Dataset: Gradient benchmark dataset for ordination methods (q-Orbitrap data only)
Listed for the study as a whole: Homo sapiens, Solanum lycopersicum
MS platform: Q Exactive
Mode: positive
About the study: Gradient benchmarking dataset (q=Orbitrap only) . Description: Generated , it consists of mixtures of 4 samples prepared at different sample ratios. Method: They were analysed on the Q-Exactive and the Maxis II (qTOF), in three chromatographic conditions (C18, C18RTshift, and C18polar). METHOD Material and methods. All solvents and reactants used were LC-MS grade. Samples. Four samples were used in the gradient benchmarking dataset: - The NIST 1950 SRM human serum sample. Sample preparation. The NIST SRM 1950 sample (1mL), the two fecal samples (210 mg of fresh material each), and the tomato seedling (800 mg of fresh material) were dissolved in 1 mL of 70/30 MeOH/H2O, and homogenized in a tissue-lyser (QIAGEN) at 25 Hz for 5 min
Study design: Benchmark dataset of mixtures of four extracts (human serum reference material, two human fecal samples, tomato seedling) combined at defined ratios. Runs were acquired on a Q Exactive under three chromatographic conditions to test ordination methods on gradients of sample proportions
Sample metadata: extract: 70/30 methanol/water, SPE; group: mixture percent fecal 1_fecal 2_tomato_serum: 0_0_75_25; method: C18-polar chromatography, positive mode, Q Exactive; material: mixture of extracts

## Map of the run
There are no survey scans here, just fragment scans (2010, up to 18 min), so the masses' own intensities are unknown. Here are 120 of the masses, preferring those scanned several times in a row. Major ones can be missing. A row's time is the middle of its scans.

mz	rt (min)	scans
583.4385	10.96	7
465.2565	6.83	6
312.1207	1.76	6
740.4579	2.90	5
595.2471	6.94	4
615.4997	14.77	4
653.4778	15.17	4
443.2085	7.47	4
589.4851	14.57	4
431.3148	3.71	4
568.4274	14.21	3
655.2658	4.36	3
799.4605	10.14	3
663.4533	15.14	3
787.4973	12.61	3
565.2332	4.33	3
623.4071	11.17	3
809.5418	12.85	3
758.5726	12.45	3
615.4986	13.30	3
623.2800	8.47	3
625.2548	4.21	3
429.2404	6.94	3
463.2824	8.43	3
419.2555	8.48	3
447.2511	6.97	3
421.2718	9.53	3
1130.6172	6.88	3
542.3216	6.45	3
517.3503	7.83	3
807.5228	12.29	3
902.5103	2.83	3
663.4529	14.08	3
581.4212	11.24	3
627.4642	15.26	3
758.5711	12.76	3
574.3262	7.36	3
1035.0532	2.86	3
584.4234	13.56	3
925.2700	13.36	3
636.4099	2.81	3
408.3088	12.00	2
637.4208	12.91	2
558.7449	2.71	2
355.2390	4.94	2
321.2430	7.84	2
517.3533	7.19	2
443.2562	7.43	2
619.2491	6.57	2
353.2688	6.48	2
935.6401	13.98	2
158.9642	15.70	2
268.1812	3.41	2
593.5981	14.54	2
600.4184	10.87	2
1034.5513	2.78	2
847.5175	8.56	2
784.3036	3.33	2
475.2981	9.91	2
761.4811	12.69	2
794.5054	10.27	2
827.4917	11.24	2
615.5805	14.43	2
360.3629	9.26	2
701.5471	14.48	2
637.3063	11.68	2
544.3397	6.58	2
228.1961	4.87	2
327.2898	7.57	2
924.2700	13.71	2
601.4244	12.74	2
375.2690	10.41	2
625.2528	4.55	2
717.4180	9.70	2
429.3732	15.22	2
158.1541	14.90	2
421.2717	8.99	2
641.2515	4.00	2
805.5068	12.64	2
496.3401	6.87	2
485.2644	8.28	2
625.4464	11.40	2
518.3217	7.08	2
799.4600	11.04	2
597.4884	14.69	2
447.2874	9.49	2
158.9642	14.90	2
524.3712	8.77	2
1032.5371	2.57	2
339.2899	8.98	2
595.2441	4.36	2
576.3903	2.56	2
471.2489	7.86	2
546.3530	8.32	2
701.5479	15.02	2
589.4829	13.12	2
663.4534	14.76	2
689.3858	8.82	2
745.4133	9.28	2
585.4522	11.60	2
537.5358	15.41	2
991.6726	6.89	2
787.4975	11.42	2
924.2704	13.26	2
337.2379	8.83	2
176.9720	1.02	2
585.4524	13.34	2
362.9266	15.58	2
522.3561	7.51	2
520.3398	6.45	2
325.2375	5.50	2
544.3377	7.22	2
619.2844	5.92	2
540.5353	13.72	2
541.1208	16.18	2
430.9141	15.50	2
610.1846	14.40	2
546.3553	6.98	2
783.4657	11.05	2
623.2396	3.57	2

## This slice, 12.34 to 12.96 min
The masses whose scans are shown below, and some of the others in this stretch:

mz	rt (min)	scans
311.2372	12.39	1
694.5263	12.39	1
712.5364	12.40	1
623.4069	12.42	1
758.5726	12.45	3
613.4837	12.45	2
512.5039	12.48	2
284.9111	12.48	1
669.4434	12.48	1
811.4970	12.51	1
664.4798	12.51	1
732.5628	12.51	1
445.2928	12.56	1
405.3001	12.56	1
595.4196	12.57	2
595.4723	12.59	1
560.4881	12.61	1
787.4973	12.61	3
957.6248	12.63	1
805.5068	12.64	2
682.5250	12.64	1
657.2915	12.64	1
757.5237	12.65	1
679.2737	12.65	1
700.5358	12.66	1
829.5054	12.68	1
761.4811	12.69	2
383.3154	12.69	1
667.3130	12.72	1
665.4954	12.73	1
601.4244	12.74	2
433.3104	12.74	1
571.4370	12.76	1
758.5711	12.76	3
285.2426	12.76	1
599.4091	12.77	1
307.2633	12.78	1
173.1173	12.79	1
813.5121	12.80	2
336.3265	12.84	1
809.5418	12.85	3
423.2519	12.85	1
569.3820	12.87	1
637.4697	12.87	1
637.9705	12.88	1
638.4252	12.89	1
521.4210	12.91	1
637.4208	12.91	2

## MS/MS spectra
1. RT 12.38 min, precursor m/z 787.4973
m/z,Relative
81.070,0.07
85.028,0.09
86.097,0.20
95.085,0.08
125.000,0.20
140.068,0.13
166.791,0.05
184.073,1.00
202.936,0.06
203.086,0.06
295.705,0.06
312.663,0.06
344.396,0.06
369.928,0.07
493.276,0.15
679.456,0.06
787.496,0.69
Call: Low-mass fragments fit 95.085 C7H11+, 86.097 C5H12N+, 85.028 C4H5O2+, 81.070 C6H9+. No formula scored well. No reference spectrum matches.

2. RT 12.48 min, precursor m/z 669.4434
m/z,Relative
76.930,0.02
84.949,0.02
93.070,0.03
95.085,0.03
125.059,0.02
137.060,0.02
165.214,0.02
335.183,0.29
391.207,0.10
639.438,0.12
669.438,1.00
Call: Low-mass fragments fit 95.085 C7H11+, 93.070 C7H9+. No formula scored well. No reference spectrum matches.

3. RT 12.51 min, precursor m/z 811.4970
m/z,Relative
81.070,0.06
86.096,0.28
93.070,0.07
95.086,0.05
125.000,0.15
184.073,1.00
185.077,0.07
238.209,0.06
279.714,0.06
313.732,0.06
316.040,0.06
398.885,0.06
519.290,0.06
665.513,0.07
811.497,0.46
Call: Low-mass fragments fit 95.086 C7H11+, 93.070 C7H9+, 86.096 C5H12N+, 81.070 C6H9+. No formula scored well. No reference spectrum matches.

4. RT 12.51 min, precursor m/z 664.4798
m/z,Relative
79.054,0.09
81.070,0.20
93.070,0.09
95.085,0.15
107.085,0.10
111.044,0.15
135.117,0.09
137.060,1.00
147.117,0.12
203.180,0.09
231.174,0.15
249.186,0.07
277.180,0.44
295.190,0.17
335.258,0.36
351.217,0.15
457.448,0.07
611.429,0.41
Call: Likely formula C38H62O8 ([M+NH4]+, ion C38H66NO8+). (p = 0.86).
Fragment ions:
  79.054 C6H7+
  81.070 C6H9+
  93.070 C7H9+
  95.085 C7H11+
  107.085 C8H11+
  111.044 C6H7O2+
  135.117 C10H15+
  137.060 C8H9O2+
  147.117 C11H15+
  203.180 C15H23+
  231.174 C16H23O+
  249.186 C16H25O2+
  277.180 C17H25O3+
  295.190 C17H27O4+
  335.258 C21H35O3+
  351.217 C20H31O5+
  611.429 C38H59O6+ (loss of 2 H2O + NH3)

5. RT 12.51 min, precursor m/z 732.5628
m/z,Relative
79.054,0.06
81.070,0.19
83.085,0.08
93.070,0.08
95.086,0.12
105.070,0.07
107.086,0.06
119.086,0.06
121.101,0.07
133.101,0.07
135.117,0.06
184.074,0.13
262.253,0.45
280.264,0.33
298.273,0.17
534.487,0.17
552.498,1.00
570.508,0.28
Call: Likely formula C40H77NO10 ([M+H]+, ion C40H78NO10+). (p = 0.95). Likely class: Sphingolipids.
Fragment ions:
  79.054 C6H7+
  81.070 C6H9+
  83.085 C6H11+
  93.070 C7H9+
  95.086 C7H11+
  105.070 C8H9+
  107.086 C8H11+
  119.086 C9H11+
  133.101 C10H13+
  135.117 C10H15+
  262.253 C18H32N+
  280.264 C18H34NO+
  298.273 C18H36NO2+
  534.487 C34H64NO3+
  552.498 C34H66NO4+
  570.508 C34H68NO5+

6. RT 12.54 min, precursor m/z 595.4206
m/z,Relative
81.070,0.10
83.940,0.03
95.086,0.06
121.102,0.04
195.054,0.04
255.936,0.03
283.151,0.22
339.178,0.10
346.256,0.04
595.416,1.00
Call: Low-mass fragments fit 95.086 C7H11+, 81.070 C6H9+. No formula scored well. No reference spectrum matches.

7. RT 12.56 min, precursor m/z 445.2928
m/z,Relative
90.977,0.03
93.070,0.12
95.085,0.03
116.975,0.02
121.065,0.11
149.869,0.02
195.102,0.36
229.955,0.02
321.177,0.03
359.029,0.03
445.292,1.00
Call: Low-mass fragments fit 121.065 C8H9O+, 95.085 C7H11+, 93.070 C7H9+. Tentative formulas, best first: C25H42NaO5+ 0.34. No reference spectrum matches.

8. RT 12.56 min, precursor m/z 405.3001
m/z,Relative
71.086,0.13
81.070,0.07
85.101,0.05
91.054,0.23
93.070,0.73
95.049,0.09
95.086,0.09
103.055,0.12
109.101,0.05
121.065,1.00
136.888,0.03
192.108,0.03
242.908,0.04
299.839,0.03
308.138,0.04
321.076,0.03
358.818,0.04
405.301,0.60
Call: Tentative composition C25H41O4+. (p = 0.77).
Fragment ions:
  71.086 C5H11+
  81.070 C6H9+
  85.101 C6H13+
  91.054 C7H7+
  93.070 C7H9+
  95.049 C6H7O+
  95.086 C7H11+
  103.055 C8H7+
  109.101 C8H13+
  121.065 C8H9O+
  405.301 C25H41O4+ precursor

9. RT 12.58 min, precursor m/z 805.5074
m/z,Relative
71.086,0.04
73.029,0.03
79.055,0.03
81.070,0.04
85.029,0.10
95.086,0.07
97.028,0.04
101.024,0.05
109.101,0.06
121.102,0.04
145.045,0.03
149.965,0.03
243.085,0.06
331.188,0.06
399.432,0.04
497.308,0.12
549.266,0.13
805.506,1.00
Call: Low-mass fragments fit 109.101 C8H13+, 101.024 C4H5O3+, 97.028 C5H5O2+, 95.086 C7H11+, 85.029 C4H5O2+, 81.070 C6H9+, 79.055 C6H7+, 73.029 C3H5O2+, 71.086 C5H11+. No formula scored well. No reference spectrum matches.

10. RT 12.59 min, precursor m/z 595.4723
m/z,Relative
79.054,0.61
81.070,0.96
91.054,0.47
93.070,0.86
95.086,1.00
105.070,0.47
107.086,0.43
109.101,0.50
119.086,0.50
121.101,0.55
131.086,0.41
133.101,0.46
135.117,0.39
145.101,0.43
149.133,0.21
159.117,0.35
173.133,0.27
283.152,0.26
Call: Composition C39H63O4+; not identified further. (p = 1.00). Likely class: Glycerolipids.
Fragment ions:
  79.054 C6H7+
  81.070 C6H9+
  91.054 C7H7+
  93.070 C7H9+
  95.086 C7H11+
  105.070 C8H9+
  107.086 C8H11+
  109.101 C8H13+
  119.086 C9H11+
  131.086 C10H11+
  133.101 C10H13+
  135.117 C10H15+
  145.101 C11H13+
  149.133 C11H17+
  159.117 C12H15+
  173.133 C13H17+

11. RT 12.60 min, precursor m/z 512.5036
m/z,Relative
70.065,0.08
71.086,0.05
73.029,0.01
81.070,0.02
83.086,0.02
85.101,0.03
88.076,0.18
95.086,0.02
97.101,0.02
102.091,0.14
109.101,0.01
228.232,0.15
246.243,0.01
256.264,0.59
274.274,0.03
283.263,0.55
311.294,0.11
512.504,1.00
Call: Composition C32H66NO3+; not identified further. (p = 0.99).
Fragment ions:
  70.065 C4H8N+
  71.086 C5H11+
  81.070 C6H9+
  85.101 C6H13+
  88.076 C4H10NO+
  95.086 C7H11+
  102.091 C5H12NO+
  228.232 C14H30NO+
  256.264 C16H34NO+
  274.274 C16H36NO2+
  283.263 C18H35O2+
  311.294 C20H39O2+
  512.504 C32H66NO3+ precursor

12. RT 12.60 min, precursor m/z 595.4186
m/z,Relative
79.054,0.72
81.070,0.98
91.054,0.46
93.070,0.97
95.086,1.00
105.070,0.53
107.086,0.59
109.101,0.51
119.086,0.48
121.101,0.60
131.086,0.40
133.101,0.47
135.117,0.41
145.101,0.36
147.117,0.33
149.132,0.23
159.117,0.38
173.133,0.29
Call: Low-mass fragments fit 173.133 C13H17+, 159.117 C12H15+, 149.132 C11H17+, 147.117 C11H15+, 145.101 C11H13+, 135.117 C10H15+, 133.101 C10H13+, 131.086 C10H11+, 119.086 C9H11+, 109.101 C8H13+, 107.086 C8H11+, 105.070 C8H9+, 95.086 C7H11+, 93.070 C7H9+, 91.054 C7H7+, 81.070 C6H9+, 79.054 C6H7+. Often a marker: 91.054 (benzyl or tropylium); isomers are possible. Tentative formulas, best first: C32H60NaO8+ 0.14; C38H59O3S+ 0.10. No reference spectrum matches.

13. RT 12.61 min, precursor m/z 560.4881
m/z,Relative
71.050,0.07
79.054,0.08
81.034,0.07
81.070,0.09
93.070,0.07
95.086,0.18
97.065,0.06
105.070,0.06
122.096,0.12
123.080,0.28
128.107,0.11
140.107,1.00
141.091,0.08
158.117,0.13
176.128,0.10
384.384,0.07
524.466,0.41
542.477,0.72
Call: Formula only (level 4): C32H65NO6, [M+H]+.
Fragment ions:
  71.050 C4H7O+
  79.054 C6H7+
  81.034 C5H5O+
  81.070 C6H9+
  93.070 C7H9+
  95.086 C7H11+
  97.065 C6H9O+
  105.070 C8H9+
  122.096 C8H12N+
  123.080 C8H11O+
  128.107 C7H14NO+
  140.107 C8H14NO+
  141.091 C8H13O2+
  158.117 C8H16NO2+
  176.128 C8H18NO3+
  384.384 C24H50NO2+
  524.466 C32H62NO4+ (loss of 2 H2O)
  542.477 C32H64NO5+ (loss of H2O)

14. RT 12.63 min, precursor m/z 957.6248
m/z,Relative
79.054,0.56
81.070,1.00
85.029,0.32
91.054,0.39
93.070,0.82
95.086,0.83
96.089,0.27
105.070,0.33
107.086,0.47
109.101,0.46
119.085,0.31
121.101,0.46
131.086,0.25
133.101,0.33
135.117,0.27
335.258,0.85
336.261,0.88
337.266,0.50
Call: Low-mass fragments fit 135.117 C10H15+, 133.101 C10H13+, 131.086 C10H11+, 119.085 C9H11+, 109.101 C8H13+, 107.086 C8H11+, 105.070 C8H9+, 95.086 C7H11+, 93.070 C7H9+, 91.054 C7H7+, 85.029 C4H5O2+, 81.070 C6H9+, 79.054 C6H7+. Often a marker: 91.054 (benzyl or tropylium); isomers are possible. No formula scored well. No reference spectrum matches.

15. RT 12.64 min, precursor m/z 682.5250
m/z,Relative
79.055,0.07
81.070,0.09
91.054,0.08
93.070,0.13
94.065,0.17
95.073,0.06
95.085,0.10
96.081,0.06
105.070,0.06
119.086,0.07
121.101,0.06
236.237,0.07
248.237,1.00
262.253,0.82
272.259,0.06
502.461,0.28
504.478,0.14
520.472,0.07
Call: [M+H]+ of HexCer 33:3;O2, C39H71NO8. (p = 0.93).
Fragment ions:
  79.055 C6H7+
  81.070 C6H9+
  91.054 C7H7+
  93.070 C7H9+
  94.065 C6H8N+
  95.085 C7H11+
  96.081 C6H10N+
  105.070 C8H9+
  119.086 C9H11+
  236.237 C16H30N+
  248.237 C17H30N+
  262.253 C18H32N+
  272.259 C16H34NO2+
  502.461 C33H60NO2+
  504.478 C33H62NO2+
  520.472 C33H62NO3+

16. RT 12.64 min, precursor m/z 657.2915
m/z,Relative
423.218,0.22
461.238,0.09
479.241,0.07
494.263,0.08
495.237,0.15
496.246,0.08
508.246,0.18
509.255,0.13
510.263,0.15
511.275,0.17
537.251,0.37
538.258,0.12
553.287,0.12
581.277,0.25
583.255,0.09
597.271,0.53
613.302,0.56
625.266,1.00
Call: Likely formula C36H40N4O8 ([M+H]+, ion C36H41N4O8+). (p = 0.92). Likely class: Tetrapyrroles and derivatives.
Fragment ions:
  423.218 C27H27N4O+
  538.258 C34H36NO5+
  581.277 C34H37N4O5+ (loss of C2H4O3)
  583.255 C33H35N4O6+ (loss of C3H6O2)
  597.271 C34H37N4O6+ (loss of C2H4O2)
  613.302 C35H41N4O6+ (loss of CO2)
  625.266 C35H37N4O7+ (loss of CH4O)

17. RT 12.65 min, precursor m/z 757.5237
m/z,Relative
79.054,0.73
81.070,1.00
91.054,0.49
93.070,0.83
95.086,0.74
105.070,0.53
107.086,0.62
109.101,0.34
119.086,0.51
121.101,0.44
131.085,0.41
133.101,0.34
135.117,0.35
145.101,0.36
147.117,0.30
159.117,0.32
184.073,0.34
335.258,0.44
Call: Low-mass fragments fit 159.117 C12H15+, 147.117 C11H15+, 145.101 C11H13+, 135.117 C10H15+, 133.101 C10H13+, 131.085 C10H11+, 119.086 C9H11+, 109.101 C8H13+, 107.086 C8H11+, 105.070 C8H9+, 95.086 C7H11+, 93.070 C7H9+, 91.054 C7H7+, 81.070 C6H9+, 79.054 C6H7+. Often a marker: 91.054 (benzyl or tropylium); isomers are possible. Tentative formulas, best first: C38H78O12P+ 0.35; C45H73O9+ 0.11; C43H74NaO9+ 0.10. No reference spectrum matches.

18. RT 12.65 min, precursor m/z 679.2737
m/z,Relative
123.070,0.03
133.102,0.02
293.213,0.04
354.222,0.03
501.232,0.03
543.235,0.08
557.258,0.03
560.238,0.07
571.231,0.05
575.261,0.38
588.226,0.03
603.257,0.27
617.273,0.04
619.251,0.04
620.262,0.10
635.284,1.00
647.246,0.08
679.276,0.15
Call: Appears at about the same time as scan 16, and the two masses fit one molecule, C36H40N4O8, as [M+H]+ there and [M+Na]+ here. That would make the ion C36H40N4NaO8+.
Fragment ions:
  603.257 C34H36N4NaO5+ (loss of C2H4O3)
  619.251 C34H36N4NaO6+ (loss of C2H4O2)
  635.284 C35H40N4NaO6+ (loss of CO2)
  647.246 C35H36N4NaO7+ (loss of CH4O)
  679.276 C36H40N4NaO8+ precursor
Candidates for C36H40N4O8 [M+Na]+, with the chance of each:
  Cc1c2[nH]c(c1CCC(=O)O)C=c1[nH]c(c(CCC(=O)O)c1C)=Cc1[nH]c(c(CCC(=O)O)c1C)C=c1[nH]c(c(CCC(=O)O)c1C)=C2, p=0.08
  CCc1c(C)c2cc3[nH]c(cc4nc(c(CC(=O)OC)c5nc(cc1[nH]2)C(C)=C5C(=O)OC)C(CCC(=O)OC)C4C)c(C)c3C(=O)O, p=0.04
  none of these, p=0.88

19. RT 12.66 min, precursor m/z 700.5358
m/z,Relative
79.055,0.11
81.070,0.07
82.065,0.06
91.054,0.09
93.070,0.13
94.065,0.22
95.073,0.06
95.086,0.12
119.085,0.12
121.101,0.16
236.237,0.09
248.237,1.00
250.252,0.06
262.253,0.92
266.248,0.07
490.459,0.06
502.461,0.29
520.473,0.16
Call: Likely the lipid HexCer 33:2;O3 (C39H73NO9, [M+H]+). (p = 0.90).
Fragment ions:
  79.055 C6H7+
  81.070 C6H9+
  82.065 C5H8N+
  91.054 C7H7+
  93.070 C7H9+
  94.065 C6H8N+
  95.086 C7H11+
  119.085 C9H11+
  236.237 C16H30N+
  248.237 C17H30N+
  262.253 C18H32N+
  266.248 C17H32NO+
  502.461 C33H60NO2+
  520.473 C33H62NO3+

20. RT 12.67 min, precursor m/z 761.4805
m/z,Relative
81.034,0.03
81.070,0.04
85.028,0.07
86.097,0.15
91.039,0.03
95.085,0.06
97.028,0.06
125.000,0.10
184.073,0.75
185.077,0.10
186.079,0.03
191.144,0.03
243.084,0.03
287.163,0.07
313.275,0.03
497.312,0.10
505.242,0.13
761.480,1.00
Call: Low-mass fragments fit 97.028 C5H5O2+, 95.085 C7H11+, 86.097 C5H12N+, 85.028 C4H5O2+, 81.070 C6H9+. No formula scored well. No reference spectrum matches.

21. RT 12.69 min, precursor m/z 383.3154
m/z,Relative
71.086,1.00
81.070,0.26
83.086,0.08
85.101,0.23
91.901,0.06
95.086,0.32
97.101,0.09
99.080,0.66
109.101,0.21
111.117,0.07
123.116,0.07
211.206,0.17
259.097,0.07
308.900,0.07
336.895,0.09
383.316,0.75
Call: Likely formula C23H44O5 ([M+H-H2O]+, ion C23H43O4+). (p = 0.71). Likely class: Glycerolipids.
Fragment ions:
  71.086 C5H11+
  81.070 C6H9+
  83.086 C6H11+
  85.101 C6H13+
  95.086 C7H11+
  97.101 C7H13+
  99.080 C6H11O+
  109.101 C8H13+
  111.117 C8H15+
  123.116 C9H15+
  211.206 C14H27O+
  383.316 C23H43O4+ precursor

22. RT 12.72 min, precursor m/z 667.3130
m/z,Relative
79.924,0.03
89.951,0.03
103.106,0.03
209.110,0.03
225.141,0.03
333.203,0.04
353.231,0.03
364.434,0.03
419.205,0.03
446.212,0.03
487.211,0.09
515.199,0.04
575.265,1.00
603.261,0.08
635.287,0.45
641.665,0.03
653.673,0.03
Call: Likely formula C38H42N4O7 ([M+H]+, ion C38H43N4O7+). (p = 0.91). Likely class: Tetrapyrroles and derivatives.
Fragment ions:
  487.211 C30H31O6+
  575.265 C35H35N4O4+ (loss of C3H8O3)
  603.261 C36H35N4O5+
  635.287 C37H39N4O6+ (loss of CH4O)

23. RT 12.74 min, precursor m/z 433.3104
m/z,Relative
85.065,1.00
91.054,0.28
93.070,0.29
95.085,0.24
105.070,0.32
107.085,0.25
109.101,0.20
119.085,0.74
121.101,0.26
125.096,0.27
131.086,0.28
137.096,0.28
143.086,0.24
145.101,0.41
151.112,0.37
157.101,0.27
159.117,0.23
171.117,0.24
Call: Tentative composition C30H41O2+. (p = 0.81). Likely class: Prenol lipids.
Fragment ions:
  85.065 C5H9O+
  91.054 C7H7+
  93.070 C7H9+
  95.085 C7H11+
  105.070 C8H9+
  107.085 C8H11+
  109.101 C8H13+
  119.085 C9H11+
  125.096 C8H13O+
  131.086 C10H11+
  137.096 C9H13O+
  143.086 C11H11+
  145.101 C11H13+
  151.112 C10H15O+
  157.101 C12H13+
  159.117 C12H15+
  171.117 C13H15+
Candidates for C30H42O3 [M+H-H2O]+, with the chance of each:
  CC(C=CC=C(C)C=CC1=C(C)CC(O)CC1(C)C)=CC=CC=C(C)C=CC(=O)C(C)(C)O, p=0.06
  CC(C=CC=C(C)C=CC12OC1(C)CC(O)CC2(C)C)=CC=CC=C(C)C=CC=C(C)CO (in silico), p=0.05
  none of these, p=0.89

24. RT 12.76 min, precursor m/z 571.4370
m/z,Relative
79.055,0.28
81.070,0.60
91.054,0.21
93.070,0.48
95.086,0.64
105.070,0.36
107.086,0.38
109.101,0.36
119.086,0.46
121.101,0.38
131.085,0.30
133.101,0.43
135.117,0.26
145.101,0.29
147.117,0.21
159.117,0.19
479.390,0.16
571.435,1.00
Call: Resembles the [M+H]+ spectrum of DG 36:6 (m/z 613.4827); the precursor differs by -C3H6. Formula C36H58O5, [M+H]+. The formula is firmer than the structure.
Fragment ions:
  79.055 C6H7+
  81.070 C6H9+
  91.054 C7H7+
  93.070 C7H9+
  95.086 C7H11+
  105.070 C8H9+
  107.086 C8H11+
  109.101 C8H13+
  119.086 C9H11+
  131.085 C10H11+
  133.101 C10H13+
  135.117 C10H15+
  145.101 C11H13+
  147.117 C11H15+
  159.117 C12H15+
  571.435 C36H59O5+ precursor

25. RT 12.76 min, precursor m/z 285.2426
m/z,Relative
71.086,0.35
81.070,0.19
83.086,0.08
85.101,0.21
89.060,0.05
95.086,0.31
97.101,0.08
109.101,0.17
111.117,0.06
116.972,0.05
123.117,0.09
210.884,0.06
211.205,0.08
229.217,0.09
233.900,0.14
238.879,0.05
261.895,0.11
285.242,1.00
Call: A weak lead: MG 14:0, C17H34O4, [M+H-H2O]+. (p = 0.65).
Fragment ions:
  71.086 C5H11+
  81.070 C6H9+
  83.086 C6H11+
  85.101 C6H13+
  95.086 C7H11+
  97.101 C7H13+
  109.101 C8H13+
  111.117 C8H15+
  123.117 C9H15+
  211.205 C14H27O+ (loss of C3H6O2)
  229.217 C14H29O2+ (loss of C3H4O)
  285.242 C17H33O3+ precursor

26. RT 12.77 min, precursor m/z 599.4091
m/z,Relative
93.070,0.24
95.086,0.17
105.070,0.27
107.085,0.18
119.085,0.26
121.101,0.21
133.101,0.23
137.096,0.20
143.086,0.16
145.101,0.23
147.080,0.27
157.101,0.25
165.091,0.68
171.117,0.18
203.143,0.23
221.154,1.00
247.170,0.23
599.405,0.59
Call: Tentative formulas, best first: C40H55O4+ 0.71; C33H60O7P+ 0.12; C32H59N2O6S+ 0.12. If right, neutral C40H54O4, [M+H]+. If C40H55O4+: fragment formulas: 247.170 C16H23O2+, 221.154 C14H21O2+, 203.143 C14H19O+, 171.117 C13H15+, 165.091 C10H13O2+, 157.101 C12H13+, 147.080 C10H11O+, 145.101 C11H13+, 143.086 C11H11+, 137.096 C9H13O+, 133.101 C10H13+, 119.085 C9H11+, 107.085 C8H11+, 105.070 C8H9+, 95.086 C7H11+, 93.070 C7H9+. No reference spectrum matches. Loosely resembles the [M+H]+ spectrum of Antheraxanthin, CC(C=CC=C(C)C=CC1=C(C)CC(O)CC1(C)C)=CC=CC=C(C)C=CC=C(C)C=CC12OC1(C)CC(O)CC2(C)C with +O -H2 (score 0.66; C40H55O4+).

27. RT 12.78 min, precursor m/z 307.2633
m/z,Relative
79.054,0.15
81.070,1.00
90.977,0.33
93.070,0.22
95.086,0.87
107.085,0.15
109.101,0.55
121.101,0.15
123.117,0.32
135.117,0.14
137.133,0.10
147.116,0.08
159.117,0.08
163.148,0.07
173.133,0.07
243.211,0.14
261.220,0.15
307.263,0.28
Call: Likely formula C20H34O2 ([M+H]+, ion C20H35O2+). (p = 0.96). Likely class: Fatty Acyls.
Fragment ions:
  79.054 C6H7+
  81.070 C6H9+
  93.070 C7H9+
  95.086 C7H11+
  107.085 C8H11+
  109.101 C8H13+
  123.117 C9H15+
  135.117 C10H15+
  137.133 C10H17+
  147.116 C11H15+
  159.117 C12H15+
  163.148 C12H19+
  243.211 C18H27+
  261.220 C18H29O+ (loss of C2H6O)
  307.263 C20H35O2+ precursor

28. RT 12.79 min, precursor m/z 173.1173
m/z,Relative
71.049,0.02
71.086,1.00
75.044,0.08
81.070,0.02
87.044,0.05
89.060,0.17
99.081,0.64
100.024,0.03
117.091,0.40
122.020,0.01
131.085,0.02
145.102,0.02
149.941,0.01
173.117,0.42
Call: Composition C9H17O3+; not identified further. (p = 1.00).
Fragment ions:
  71.086 C5H11+
  75.044 C3H7O2+ (loss of C6H10O)
  87.044 C4H7O2+ (loss of C5H10O)
  89.060 C4H9O2+ (loss of C5H8O)
  99.081 C6H11O+ (loss of C3H6O2)
  117.091 C6H13O2+ (loss of C3H4O)
  173.117 C9H17O3+ precursor

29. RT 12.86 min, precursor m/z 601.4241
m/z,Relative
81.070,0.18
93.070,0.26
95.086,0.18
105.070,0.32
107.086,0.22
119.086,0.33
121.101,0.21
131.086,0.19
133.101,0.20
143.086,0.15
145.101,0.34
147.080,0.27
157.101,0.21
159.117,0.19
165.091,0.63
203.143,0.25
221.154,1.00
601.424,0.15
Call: Composition C40H57O4+; not identified further. (p = 1.00). Likely class: Prenol lipids.
Fragment ions:
  81.070 C6H9+
  93.070 C7H9+
  95.086 C7H11+
  105.070 C8H9+
  107.086 C8H11+
  119.086 C9H11+
  131.086 C10H11+
  133.101 C10H13+
  143.086 C11H11+
  145.101 C11H13+
  147.080 C10H11O+
  157.101 C12H13+
  159.117 C12H15+
  165.091 C10H13O2+
  203.143 C14H19O+
  221.154 C14H21O2+
  601.424 C40H57O4+ precursor

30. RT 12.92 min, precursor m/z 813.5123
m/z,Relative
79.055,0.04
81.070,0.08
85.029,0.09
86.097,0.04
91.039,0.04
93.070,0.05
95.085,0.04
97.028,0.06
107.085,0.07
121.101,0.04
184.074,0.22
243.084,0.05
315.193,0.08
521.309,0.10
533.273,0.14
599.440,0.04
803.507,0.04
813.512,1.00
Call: Low-mass fragments fit 107.085 C8H11+, 97.028 C5H5O2+, 95.085 C7H11+, 93.070 C7H9+, 91.039 C3H7O3+, 86.097 C5H12N+, 85.029 C4H5O2+, 81.070 C6H9+, 79.055 C6H7+. No formula scored well. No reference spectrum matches.

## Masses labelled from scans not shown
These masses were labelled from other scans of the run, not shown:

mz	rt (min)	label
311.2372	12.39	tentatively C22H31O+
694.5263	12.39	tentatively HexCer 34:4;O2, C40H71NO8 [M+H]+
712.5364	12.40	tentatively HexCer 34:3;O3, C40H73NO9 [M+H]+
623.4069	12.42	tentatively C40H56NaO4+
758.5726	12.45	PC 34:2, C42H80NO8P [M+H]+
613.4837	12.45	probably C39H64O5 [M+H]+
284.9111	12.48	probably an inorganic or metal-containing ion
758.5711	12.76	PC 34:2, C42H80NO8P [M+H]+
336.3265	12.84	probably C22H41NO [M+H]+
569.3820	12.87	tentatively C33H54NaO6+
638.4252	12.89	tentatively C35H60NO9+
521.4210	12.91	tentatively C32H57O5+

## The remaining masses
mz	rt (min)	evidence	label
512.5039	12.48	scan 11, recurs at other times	C32H66NO3+ (perhaps background, or a peak's tail)
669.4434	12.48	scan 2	no label
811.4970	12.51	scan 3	no label
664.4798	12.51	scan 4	probably C38H62O8 [M+NH4]+
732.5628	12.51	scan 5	probably C40H77NO10 [M+H]+
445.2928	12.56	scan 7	no label
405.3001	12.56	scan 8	tentatively C25H41O4+
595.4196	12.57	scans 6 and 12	no label
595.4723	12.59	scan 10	C39H63O4+
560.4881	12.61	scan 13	probably C32H65NO6 [M+H]+
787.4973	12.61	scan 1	no label
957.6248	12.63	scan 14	no label
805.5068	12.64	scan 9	no label
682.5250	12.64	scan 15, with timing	HexCer 33:3;O2, C39H71NO8 [M+H]+, though it may just be [M+H-H2O]+ of the molecule that gives 700.5358 (likely HexCer 33:2;O3)
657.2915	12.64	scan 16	probably C36H40N4O8 [M+H]+
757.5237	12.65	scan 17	no label
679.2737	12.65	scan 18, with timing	probably [M+Na]+ of the molecule that gives 657.2915 (C36H40N4O8)
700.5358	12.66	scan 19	likely HexCer 33:2;O3, C39H73NO9 [M+H]+
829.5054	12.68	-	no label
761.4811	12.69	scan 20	no label
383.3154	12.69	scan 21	probably C23H44O5 [M+H-H2O]+
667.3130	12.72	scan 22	probably C38H42N4O7 [M+H]+
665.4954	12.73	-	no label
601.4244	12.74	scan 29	C40H57O4+
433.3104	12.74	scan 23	tentatively C30H41O2+
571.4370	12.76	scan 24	probably C36H58O5 [M+H]+
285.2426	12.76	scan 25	tentatively MG 14:0, C17H34O4 [M+H-H2O]+
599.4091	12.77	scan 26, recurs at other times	no label (perhaps background, or a peak's tail)
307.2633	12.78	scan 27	probably C20H34O2 [M+H]+
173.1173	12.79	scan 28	C9H17O3+
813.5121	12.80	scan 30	no label
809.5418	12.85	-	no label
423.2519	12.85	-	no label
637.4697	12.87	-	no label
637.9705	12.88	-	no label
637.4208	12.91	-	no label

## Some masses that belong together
- At 12.64 min, 2 masses probably come from one molecule, C36H40N4O8: 657.2915 [M+H]+ and 679.2737 [M+Na]+.